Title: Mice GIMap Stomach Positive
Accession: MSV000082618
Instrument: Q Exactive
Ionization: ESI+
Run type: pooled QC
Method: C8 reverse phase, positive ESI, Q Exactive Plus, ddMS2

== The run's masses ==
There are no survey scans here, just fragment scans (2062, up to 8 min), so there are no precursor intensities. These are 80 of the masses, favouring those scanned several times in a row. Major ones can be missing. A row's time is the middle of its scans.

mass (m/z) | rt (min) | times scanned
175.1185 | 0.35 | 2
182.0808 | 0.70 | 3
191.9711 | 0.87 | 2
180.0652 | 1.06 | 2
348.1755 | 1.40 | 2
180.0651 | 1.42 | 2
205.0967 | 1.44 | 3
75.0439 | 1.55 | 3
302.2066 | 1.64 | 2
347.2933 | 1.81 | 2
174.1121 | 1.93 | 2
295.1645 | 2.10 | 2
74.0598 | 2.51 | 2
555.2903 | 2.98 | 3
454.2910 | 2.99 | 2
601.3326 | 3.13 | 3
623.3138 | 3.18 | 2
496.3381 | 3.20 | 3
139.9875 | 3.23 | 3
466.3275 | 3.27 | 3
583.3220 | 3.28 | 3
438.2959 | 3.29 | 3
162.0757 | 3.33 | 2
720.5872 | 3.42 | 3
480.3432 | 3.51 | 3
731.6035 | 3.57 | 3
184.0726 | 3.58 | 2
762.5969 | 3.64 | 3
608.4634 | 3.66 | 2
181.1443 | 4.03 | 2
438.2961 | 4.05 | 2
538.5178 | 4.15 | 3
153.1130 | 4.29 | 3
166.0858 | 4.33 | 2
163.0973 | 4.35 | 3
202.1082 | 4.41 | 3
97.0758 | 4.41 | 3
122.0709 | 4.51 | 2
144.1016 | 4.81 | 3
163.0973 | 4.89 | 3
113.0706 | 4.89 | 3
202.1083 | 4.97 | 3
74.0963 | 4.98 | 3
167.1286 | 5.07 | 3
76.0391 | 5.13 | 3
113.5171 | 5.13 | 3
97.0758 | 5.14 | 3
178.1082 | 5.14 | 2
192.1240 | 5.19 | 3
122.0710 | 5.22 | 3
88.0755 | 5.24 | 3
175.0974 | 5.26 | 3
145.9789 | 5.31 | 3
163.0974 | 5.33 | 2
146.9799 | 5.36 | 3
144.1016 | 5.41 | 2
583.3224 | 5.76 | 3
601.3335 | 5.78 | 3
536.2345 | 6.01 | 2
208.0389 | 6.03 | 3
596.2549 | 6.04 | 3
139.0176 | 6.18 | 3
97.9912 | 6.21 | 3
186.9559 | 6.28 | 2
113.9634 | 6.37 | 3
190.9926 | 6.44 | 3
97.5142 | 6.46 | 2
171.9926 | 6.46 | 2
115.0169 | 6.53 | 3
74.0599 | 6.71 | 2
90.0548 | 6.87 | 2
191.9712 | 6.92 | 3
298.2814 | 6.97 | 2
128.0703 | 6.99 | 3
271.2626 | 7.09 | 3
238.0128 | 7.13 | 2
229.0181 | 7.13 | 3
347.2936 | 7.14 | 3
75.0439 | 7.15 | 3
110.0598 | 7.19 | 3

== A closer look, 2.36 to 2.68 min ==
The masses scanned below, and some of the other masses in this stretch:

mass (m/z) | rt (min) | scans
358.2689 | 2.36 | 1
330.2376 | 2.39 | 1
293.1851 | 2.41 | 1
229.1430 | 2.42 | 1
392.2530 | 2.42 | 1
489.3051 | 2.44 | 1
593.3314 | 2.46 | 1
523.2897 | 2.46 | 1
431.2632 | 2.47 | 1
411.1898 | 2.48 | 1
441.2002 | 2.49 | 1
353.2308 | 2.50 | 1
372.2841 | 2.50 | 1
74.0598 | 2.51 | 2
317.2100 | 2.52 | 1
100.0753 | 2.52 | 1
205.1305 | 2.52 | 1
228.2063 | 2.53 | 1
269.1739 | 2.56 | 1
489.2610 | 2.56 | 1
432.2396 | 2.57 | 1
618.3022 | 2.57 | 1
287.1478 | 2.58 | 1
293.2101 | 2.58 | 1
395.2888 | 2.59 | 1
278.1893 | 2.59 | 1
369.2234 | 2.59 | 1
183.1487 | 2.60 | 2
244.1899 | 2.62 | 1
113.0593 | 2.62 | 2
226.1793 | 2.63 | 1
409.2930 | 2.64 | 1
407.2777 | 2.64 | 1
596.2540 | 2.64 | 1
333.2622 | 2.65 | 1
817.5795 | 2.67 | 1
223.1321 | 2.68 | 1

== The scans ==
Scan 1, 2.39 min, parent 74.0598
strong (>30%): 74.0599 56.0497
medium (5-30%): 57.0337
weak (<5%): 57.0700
[M+H]+ of C3H7NO; best candidate, uncertain: Aminoacetone, CC(=O)CN.
Possible structures for C3H7NO [M+H]+ (probability):
Aminoacetone, CC(=O)CN: 52%
none of these: 48%
Peak assignments:
m/z 74.0599 C3H8NO+ precursor
m/z 57.0337 C3H5O+
m/z 56.0497 C3H6N+

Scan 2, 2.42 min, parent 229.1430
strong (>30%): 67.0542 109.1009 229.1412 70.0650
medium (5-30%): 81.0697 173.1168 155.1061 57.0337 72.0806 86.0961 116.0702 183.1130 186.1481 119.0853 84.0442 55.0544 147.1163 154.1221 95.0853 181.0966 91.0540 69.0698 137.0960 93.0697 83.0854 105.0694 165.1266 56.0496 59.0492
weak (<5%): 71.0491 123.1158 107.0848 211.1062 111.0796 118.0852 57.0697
Low-mass fragments fit 173.1168 C9H17O3+, 165.1266 C11H17O+, 155.1061 C9H15O2+, 154.1221 C9H16NO+, 137.0960 C9H13O+, 109.1009 C8H13+, 95.0853 C7H11+, 93.0697 C7H9+, 86.0961 C5H12N+, 83.0854 C6H11+, 81.0697 C6H9+, 72.0806 C4H10N+, 70.0650 C4H8N+, 69.0698 C5H9+, 67.0542 C5H7+, 59.0492 C3H7O+, 57.0337 C3H5O+, 56.0496 C3H6N+, 55.0544 C4H7+.

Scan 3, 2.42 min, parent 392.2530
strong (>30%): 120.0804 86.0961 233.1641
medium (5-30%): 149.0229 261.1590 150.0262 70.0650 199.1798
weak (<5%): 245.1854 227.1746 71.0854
C21H34N3O4+; most likely C21H33N3O4 as [M+H]+. No structure assigned. Likely class: Polypeptides.
Possible structures for C21H33N3O4 [M+H]+ (probability):
Ile-Phe-Ile, CCC(C)C(N)C(=O)NC(Cc1ccccc1)C(=O)NC(C(=O)O)C(C)CC: 9%
Leu-Phe-Ile, CCC(C)C(NC(=O)C(Cc1ccccc1)NC(=O)C(N)CC(C)C)C(=O)O: 7%
Leu-Phe-Leu, CC(C)CC(N)C(=O)NC(Cc1ccccc1)C(=O)NC(CC(C)C)C(=O)O: 5%
Ile-Phe-Leu, CCC(C)C(N)C(=O)NC(Cc1ccccc1)C(=O)NC(CC(C)C)C(=O)O: 3%
none of these: 76%
Peak assignments:
m/z 261.1590 C15H21N2O2+
m/z 245.1854 C12H25N2O3+
m/z 233.1641 C14H21N2O+
m/z 199.1798 C11H23N2O+
m/z 149.0229 C8H5O3+
m/z 120.0804 C8H10N+
m/z 86.0961 C5H12N+
m/z 70.0650 C4H8N+

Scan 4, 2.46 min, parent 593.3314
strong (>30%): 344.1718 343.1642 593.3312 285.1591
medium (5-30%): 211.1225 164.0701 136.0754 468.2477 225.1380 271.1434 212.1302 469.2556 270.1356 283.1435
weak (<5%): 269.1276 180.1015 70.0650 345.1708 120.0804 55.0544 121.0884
C33H45N4O6+; most likely C33H44N4O6 as [M+H]+. No structure assigned.
Possible structures for C33H44N4O6 [M+H]+ (probability):
CCC1=C(C)C(CC2=NC(=Cc3[nH]c(CC4NC(=O)C(C)C4CC)c(C)c3CCC(=O)O)C(CCC(=O)O)=C2C)NC1=O (in silico): 17%
none of these: 83%
Peak assignments:
m/z 593.3312 C33H45N4O6+ precursor
m/z 468.2477 C26H34N3O5+
m/z 344.1718 C19H24N2O4+•
m/z 343.1642 C19H23N2O4+
m/z 285.1591 C17H21N2O2+
m/z 283.1435 C17H19N2O2+
m/z 271.1434 C16H19N2O2+
m/z 269.1276 C16H17N2O2+
m/z 225.1380 C15H17N2+
m/z 211.1225 C14H15N2+
m/z 180.1015 C10H14NO2+
m/z 164.0701 C9H10NO2+
m/z 136.0754 C8H10NO+
m/z 120.0804 C8H10N+
m/z 70.0650 C4H8N+

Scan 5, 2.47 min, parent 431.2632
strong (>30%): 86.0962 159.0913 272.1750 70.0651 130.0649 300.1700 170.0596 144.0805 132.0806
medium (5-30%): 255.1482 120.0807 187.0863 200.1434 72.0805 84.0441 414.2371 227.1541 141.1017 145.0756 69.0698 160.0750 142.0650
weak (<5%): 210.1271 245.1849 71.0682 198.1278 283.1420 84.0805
Tentatively CCC(C)C(NC(=O)C(NC(=O)C(N)Cc1c[nH]c2ccccc12)C(C)CC)C(=O)O or a related isomer (C23H34N4O4, [M+H]+).
Possible structures for C23H34N4O4 [M+H]+ (probability):
CCC(C)C(NC(=O)C(NC(=O)C(N)Cc1c[nH]c2ccccc12)C(C)CC)C(=O)O: 15%
CCC(C)C(NC(=O)C(N)Cc1c[nH]c2ccccc12)C(=O)NC(CC(C)C)C(=O)O: 7%
none of these: 78%
Peak assignments:
m/z 414.2371 C23H32N3O4+
m/z 300.1700 C17H22N3O2+
m/z 272.1750 C16H22N3O+
m/z 255.1482 C16H19N2O+
m/z 227.1541 C15H19N2+
m/z 200.1434 C14H18N+
m/z 187.0863 C11H11N2O+
m/z 170.0596 C11H8NO+
m/z 160.0750 C10H10NO+
m/z 159.0913 C10H11N2+
m/z 145.0756 C9H9N2+
m/z 144.0805 C10H10N+
m/z 142.0650 C10H8N+
m/z 141.1017 C7H13N2O+
m/z 132.0806 C9H10N+
m/z 130.0649 C9H8N+
m/z 120.0807 C8H10N+
m/z 86.0962 C5H12N+
m/z 84.0441 C4H6NO+
m/z 72.0805 C4H10N+
m/z 70.0651 C4H8N+
m/z 69.0698 C5H9+

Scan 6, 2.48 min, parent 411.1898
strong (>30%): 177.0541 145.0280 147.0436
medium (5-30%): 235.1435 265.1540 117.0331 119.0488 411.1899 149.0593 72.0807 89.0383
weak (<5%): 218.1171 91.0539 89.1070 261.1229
Likely COc1cc(C=CC(=O)NCCCCNC(=O)C=Cc2ccc(O)cc2)ccc1O (C23H26N2O5, [M+H]+).
Possible structures for C23H26N2O5 [M+H]+ (probability):
COc1cc(C=CC(=O)NCCCCNC(=O)C=Cc2ccc(O)cc2)ccc1O: 73%
Coumaroyl feruloylputrescine, COc1cc(C=CC(=O)N(CCCCN)C(=O)C=Cc2ccc(O)cc2)ccc1O: 4%
none of these: 23%
Peak assignments:
m/z 411.1899 C23H27N2O5+ precursor
m/z 265.1540 C14H21N2O3+
m/z 235.1435 C13H19N2O2+
m/z 218.1171 C13H16NO2+
m/z 177.0541 C10H9O3+ feruloyl acylium
m/z 149.0593 C9H9O2+
m/z 147.0436 C9H7O2+ coumaroyl acylium
m/z 145.0280 C9H5O2+
m/z 119.0488 C8H7O+
m/z 117.0331 C8H5O+
m/z 89.0383 C7H5+
m/z 72.0807 C4H10N+

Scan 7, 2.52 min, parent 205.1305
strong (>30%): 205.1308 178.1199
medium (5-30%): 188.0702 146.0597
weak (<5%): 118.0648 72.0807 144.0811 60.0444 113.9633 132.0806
Tentative composition C10H18N2NaO+.
Peak assignments:
m/z 205.1308 C10H18N2NaO+ precursor
m/z 178.1199 C9H17NNaO+
m/z 118.0648 C8H8N+
m/z 72.0807 C4H10N+
m/z 60.0444 C2H6NO+

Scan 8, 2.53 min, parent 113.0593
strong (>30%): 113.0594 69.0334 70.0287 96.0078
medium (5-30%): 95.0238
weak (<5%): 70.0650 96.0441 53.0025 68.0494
The ion is C6H9O2+.

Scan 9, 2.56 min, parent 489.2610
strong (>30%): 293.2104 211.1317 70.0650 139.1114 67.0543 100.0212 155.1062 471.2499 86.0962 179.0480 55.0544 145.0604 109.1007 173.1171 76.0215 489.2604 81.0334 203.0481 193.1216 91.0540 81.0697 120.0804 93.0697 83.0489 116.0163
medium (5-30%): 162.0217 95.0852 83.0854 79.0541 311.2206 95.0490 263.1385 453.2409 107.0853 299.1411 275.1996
Precursor loses H2O to 471.2499, 2 H2O to 453.2409. Candidate ion formulas, none certain: C23H41N2O7S+ 0.75. Top candidate: [M+H]+ of C23H40N2O7S. If C23H41N2O7S+: fragment formulas: 471.2499 C23H39N2O6S+, 453.2409 C23H37N2O5S+, 311.2206 C18H31O4+, 299.1411 C14H23N2O3S+, 293.2104 C18H29O3+, 275.1996 C18H27O2+, 263.1385 C14H19N2O3+, 211.1317 C12H19O3+, 193.1216 C12H17O2+, 173.1171 C9H17O3+, 162.0217 C5H8NO3S+, 155.1062 C9H15O2+, 145.0604 C5H9N2O3+, 139.1114 C9H15O+, 120.0804 C8H10N+, 116.0163 C4H6NOS+, 109.1007 C8H13+, 107.0853 C8H11+, 100.0212 C4H6NS+, 95.0852 C7H11+, 95.0490 C6H7O+, 93.0697 C7H9+, 91.0540 C7H7+, 86.0962 C5H12N+, 83.0854 C6H11+, 83.0489 C5H7O+, 81.0697 C6H9+, 81.0334 C5H5O+, 79.0541 C6H7+, 76.0215 C2H6NS+, 70.0650 C4H8N+, 67.0543 C5H7+, 55.0544 C4H7+.

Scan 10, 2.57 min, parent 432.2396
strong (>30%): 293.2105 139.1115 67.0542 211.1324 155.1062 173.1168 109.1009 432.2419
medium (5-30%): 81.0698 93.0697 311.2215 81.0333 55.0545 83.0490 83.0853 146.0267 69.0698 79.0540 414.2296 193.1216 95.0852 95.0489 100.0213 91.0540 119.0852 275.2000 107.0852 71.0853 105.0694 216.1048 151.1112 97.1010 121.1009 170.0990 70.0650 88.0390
Tentative composition C21H38NO6S+.
Peak assignments:
m/z 432.2419 C21H38NO6S+ precursor
m/z 414.2296 C21H36NO5S+
m/z 311.2215 C18H31O4+
m/z 293.2105 C18H29O3+
m/z 275.2000 C18H27O2+
m/z 216.1048 C10H18NO2S+
m/z 211.1324 C12H19O3+
m/z 193.1216 C12H17O2+
m/z 173.1168 C9H17O3+
m/z 170.0990 C9H16NS+
m/z 155.1062 C9H15O2+
m/z 151.1112 C10H15O+
m/z 146.0267 C5H8NO2S+
m/z 139.1115 C9H15O+
m/z 121.1009 C9H13+
m/z 119.0852 C9H11+
m/z 109.1009 C8H13+
m/z 107.0852 C8H11+
m/z 105.0694 C8H9+
m/z 100.0213 C4H6NS+
m/z 97.1010 C7H13+
m/z 95.0852 C7H11+
m/z 95.0489 C6H7O+
m/z 93.0697 C7H9+
m/z 91.0540 C7H7+
m/z 88.0390 C3H6NO2+
m/z 83.0853 C6H11+
m/z 83.0490 C5H7O+
m/z 81.0698 C6H9+
m/z 81.0333 C5H5O+
m/z 79.0540 C6H7+
m/z 71.0853 C5H11+
m/z 70.0650 C4H8N+
m/z 69.0698 C5H9+
m/z 67.0542 C5H7+
m/z 55.0545 C4H7+

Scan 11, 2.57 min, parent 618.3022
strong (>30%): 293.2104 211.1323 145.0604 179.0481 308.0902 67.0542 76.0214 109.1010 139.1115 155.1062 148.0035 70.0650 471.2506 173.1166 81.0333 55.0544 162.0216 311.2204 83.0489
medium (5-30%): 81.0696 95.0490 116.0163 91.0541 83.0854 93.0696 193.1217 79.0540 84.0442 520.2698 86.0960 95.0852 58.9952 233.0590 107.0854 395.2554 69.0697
Low-mass fragments fit 173.1166 C9H17O3+, 155.1062 C9H15O2+, 145.0604 C5H9N2O3+, 139.1115 C9H15O+, 109.1010 C8H13+, 107.0854 C8H11+, 95.0852 C7H11+, 95.0490 C6H7O+, 93.0696 C7H9+, 91.0541 C7H7+, 86.0960 C5H12N+, 84.0442 C4H6NO+, 83.0854 C6H11+, 83.0489 C5H7O+, 81.0696 C6H9+, 81.0333 C5H5O+, 79.0540 C6H7+, 70.0650 C4H8N+, 69.0697 C5H9+, 67.0542 C5H7+, 55.0544 C4H7+. Candidate ion formulas, none certain: C28H48N3O10S+ 0.10.

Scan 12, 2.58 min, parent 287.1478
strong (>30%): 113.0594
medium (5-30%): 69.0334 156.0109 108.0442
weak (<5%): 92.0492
C14H23O6+; most likely C14H22O6 as [M+H]+. No structure assigned.
Possible structures for C14H22O6 [M+H]+ (probability):
C=C(C)C(=O)OCCOCCOCCOC(=O)C(=C)C: 57%
C=C(C)C(=O)OC(C)OCCOC(C)OC(=O)C(=C)C: 7%
none of these: 36%
Peak assignments:
m/z 113.0594 C6H9O2+
m/z 69.0334 C4H5O+

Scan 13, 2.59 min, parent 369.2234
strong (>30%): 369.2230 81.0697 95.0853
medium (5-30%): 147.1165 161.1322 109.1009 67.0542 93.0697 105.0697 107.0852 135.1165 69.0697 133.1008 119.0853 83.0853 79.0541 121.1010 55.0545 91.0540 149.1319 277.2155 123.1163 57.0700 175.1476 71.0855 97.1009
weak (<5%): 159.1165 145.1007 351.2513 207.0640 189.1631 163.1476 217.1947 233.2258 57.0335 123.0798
Tentative composition C18H34NaO6+.
Possible structures for C18H34O6 [M+Na]+ (probability):
Sorbitan monolaurate, CCCCCCCCCCCC(=O)OCC(O)C1OCC(O)C1O: 17%
none of these: 83%
Peak assignments:
m/z 369.2230 C18H34NaO6+ precursor
m/z 277.2155 C18H29O2+
m/z 233.2258 C17H29+
m/z 217.1947 C16H25+
m/z 189.1631 C14H21+
m/z 175.1476 C13H19+
m/z 163.1476 C12H19+
m/z 161.1322 C12H17+
m/z 159.1165 C12H15+
m/z 149.1319 C11H17+
m/z 147.1165 C11H15+
m/z 145.1007 C11H13+
m/z 135.1165 C10H15+
m/z 133.1008 C10H13+
m/z 123.1163 C9H15+
m/z 123.0798 C8H11O+
m/z 121.1010 C9H13+
m/z 119.0853 C9H11+
m/z 109.1009 C8H13+
m/z 107.0852 C8H11+
m/z 105.0697 C8H9+
m/z 97.1009 C7H13+
m/z 95.0853 C7H11+
m/z 93.0697 C7H9+
m/z 91.0540 C7H7+
m/z 83.0853 C6H11+
m/z 81.0697 C6H9+
m/z 79.0541 C6H7+
m/z 71.0855 C5H11+
m/z 69.0697 C5H9+
m/z 67.0542 C5H7+
m/z 57.0700 C4H9+
m/z 57.0335 C3H5O+
m/z 55.0545 C4H7+

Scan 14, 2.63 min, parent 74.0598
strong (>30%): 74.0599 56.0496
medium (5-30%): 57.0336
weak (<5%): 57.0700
[M+H]+ of C3H7NO; best candidate, uncertain: Aminoacetone, CC(=O)CN.
Possible structures for C3H7NO [M+H]+ (probability):
Aminoacetone, CC(=O)CN: 52%
none of these: 48%
Peak assignments:
m/z 74.0599 C3H8NO+ precursor
m/z 57.0336 C3H5O+
m/z 56.0496 C3H6N+

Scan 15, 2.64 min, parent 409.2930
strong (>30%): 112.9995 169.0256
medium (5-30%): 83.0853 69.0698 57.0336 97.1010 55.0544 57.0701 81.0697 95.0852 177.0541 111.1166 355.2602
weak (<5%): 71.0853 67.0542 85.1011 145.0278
Tentative composition C24H41O5+. Some main peaks are unassigned, so the spectrum may be mixed.

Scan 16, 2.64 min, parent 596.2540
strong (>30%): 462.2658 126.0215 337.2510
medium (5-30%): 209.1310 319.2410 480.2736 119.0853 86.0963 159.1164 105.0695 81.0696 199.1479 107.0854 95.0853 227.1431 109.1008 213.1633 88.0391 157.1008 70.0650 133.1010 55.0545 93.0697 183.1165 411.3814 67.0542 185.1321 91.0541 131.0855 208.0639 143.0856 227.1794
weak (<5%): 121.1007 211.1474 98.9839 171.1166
Tentative composition C26H46NO10S2+. Likely class: Steroids and steroid derivatives.
Peak assignments:
m/z 337.2510 C24H33O+
m/z 319.2410 C24H31+
m/z 227.1794 C17H23+
m/z 227.1431 C16H19O+
m/z 213.1633 C16H21+
m/z 211.1474 C16H19+
m/z 209.1310 C16H17+
m/z 208.0639 C7H14NO4S+
m/z 199.1479 C15H19+
m/z 185.1321 C14H17+
m/z 183.1165 C14H15+
m/z 171.1166 C13H15+
m/z 159.1164 C12H15+
m/z 157.1008 C12H13+
m/z 143.0856 C11H11+
m/z 133.1010 C10H13+
m/z 131.0855 C10H11+
m/z 126.0215 C2H8NO3S+
m/z 121.1007 C9H13+
m/z 119.0853 C9H11+
m/z 109.1008 C8H13+
m/z 107.0854 C8H11+
m/z 105.0695 C8H9+
m/z 95.0853 C7H11+
m/z 93.0697 C7H9+
m/z 91.0541 C7H7+
m/z 88.0391 C3H6NO2+
m/z 86.0963 C5H12N+
m/z 81.0696 C6H9+
m/z 70.0650 C4H8N+
m/z 67.0542 C5H7+
m/z 55.0545 C4H7+

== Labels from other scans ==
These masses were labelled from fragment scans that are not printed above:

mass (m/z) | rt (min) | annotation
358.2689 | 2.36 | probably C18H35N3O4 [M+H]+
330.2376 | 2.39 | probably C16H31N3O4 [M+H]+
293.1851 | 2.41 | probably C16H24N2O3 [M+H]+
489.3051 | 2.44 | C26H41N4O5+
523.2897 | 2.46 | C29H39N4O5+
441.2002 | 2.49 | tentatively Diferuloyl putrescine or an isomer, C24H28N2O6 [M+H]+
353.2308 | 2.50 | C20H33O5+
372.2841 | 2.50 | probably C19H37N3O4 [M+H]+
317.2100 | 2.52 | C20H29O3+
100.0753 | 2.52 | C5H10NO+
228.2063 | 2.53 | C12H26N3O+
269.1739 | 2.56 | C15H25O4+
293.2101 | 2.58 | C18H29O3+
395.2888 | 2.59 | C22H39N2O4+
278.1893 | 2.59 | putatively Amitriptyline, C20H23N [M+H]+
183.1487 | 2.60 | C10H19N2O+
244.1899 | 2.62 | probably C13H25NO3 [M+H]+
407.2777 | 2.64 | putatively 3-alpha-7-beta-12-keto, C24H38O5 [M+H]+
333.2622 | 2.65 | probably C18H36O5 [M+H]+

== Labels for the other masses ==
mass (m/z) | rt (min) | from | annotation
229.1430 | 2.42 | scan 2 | no label
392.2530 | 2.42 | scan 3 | probably C21H33N3O4 [M+H]+
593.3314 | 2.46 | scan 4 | probably C33H44N4O6 [M+H]+
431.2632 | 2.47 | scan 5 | tentatively CCC(C)C(NC(=O)C(NC(=O)C(N)Cc1c[nH]c2ccccc12)C(C)CC)C(=O)O or an isomer, C23H34N4O4 [M+H]+
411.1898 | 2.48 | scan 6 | likely COc1cc(C=CC(=O)NCCCCNC(=O)C=Cc2ccc(O)cc2)ccc1O, C23H26N2O5 [M+H]+
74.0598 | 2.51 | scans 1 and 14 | tentatively Aminoacetone, C3H7NO [M+H]+
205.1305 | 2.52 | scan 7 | tentatively C10H18N2NaO+
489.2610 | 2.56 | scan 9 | no label
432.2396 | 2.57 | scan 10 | tentatively C21H38NO6S+
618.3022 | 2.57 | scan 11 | no label
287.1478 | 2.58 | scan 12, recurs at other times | probably C14H22O6 [M+H]+ (perhaps background, or a peak's tail)
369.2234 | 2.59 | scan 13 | tentatively C18H34NaO6+
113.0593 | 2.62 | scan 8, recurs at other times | probably C6H9O2+ (perhaps background, or a peak's tail)
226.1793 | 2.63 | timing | probably [M+H-H2O]+ of the molecule that gives 244.1899 (C13H25NO3)
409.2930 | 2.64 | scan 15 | tentatively C24H41O5+ (the spectrum may be mixed)
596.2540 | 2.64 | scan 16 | tentatively C26H46NO10S2+
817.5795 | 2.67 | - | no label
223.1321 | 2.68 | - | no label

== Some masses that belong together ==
- At 2.62 min, 2 masses probably come from one molecule, C13H25NO3: 244.1899 [M+H]+ and 226.1793 [M+H-H2O]+.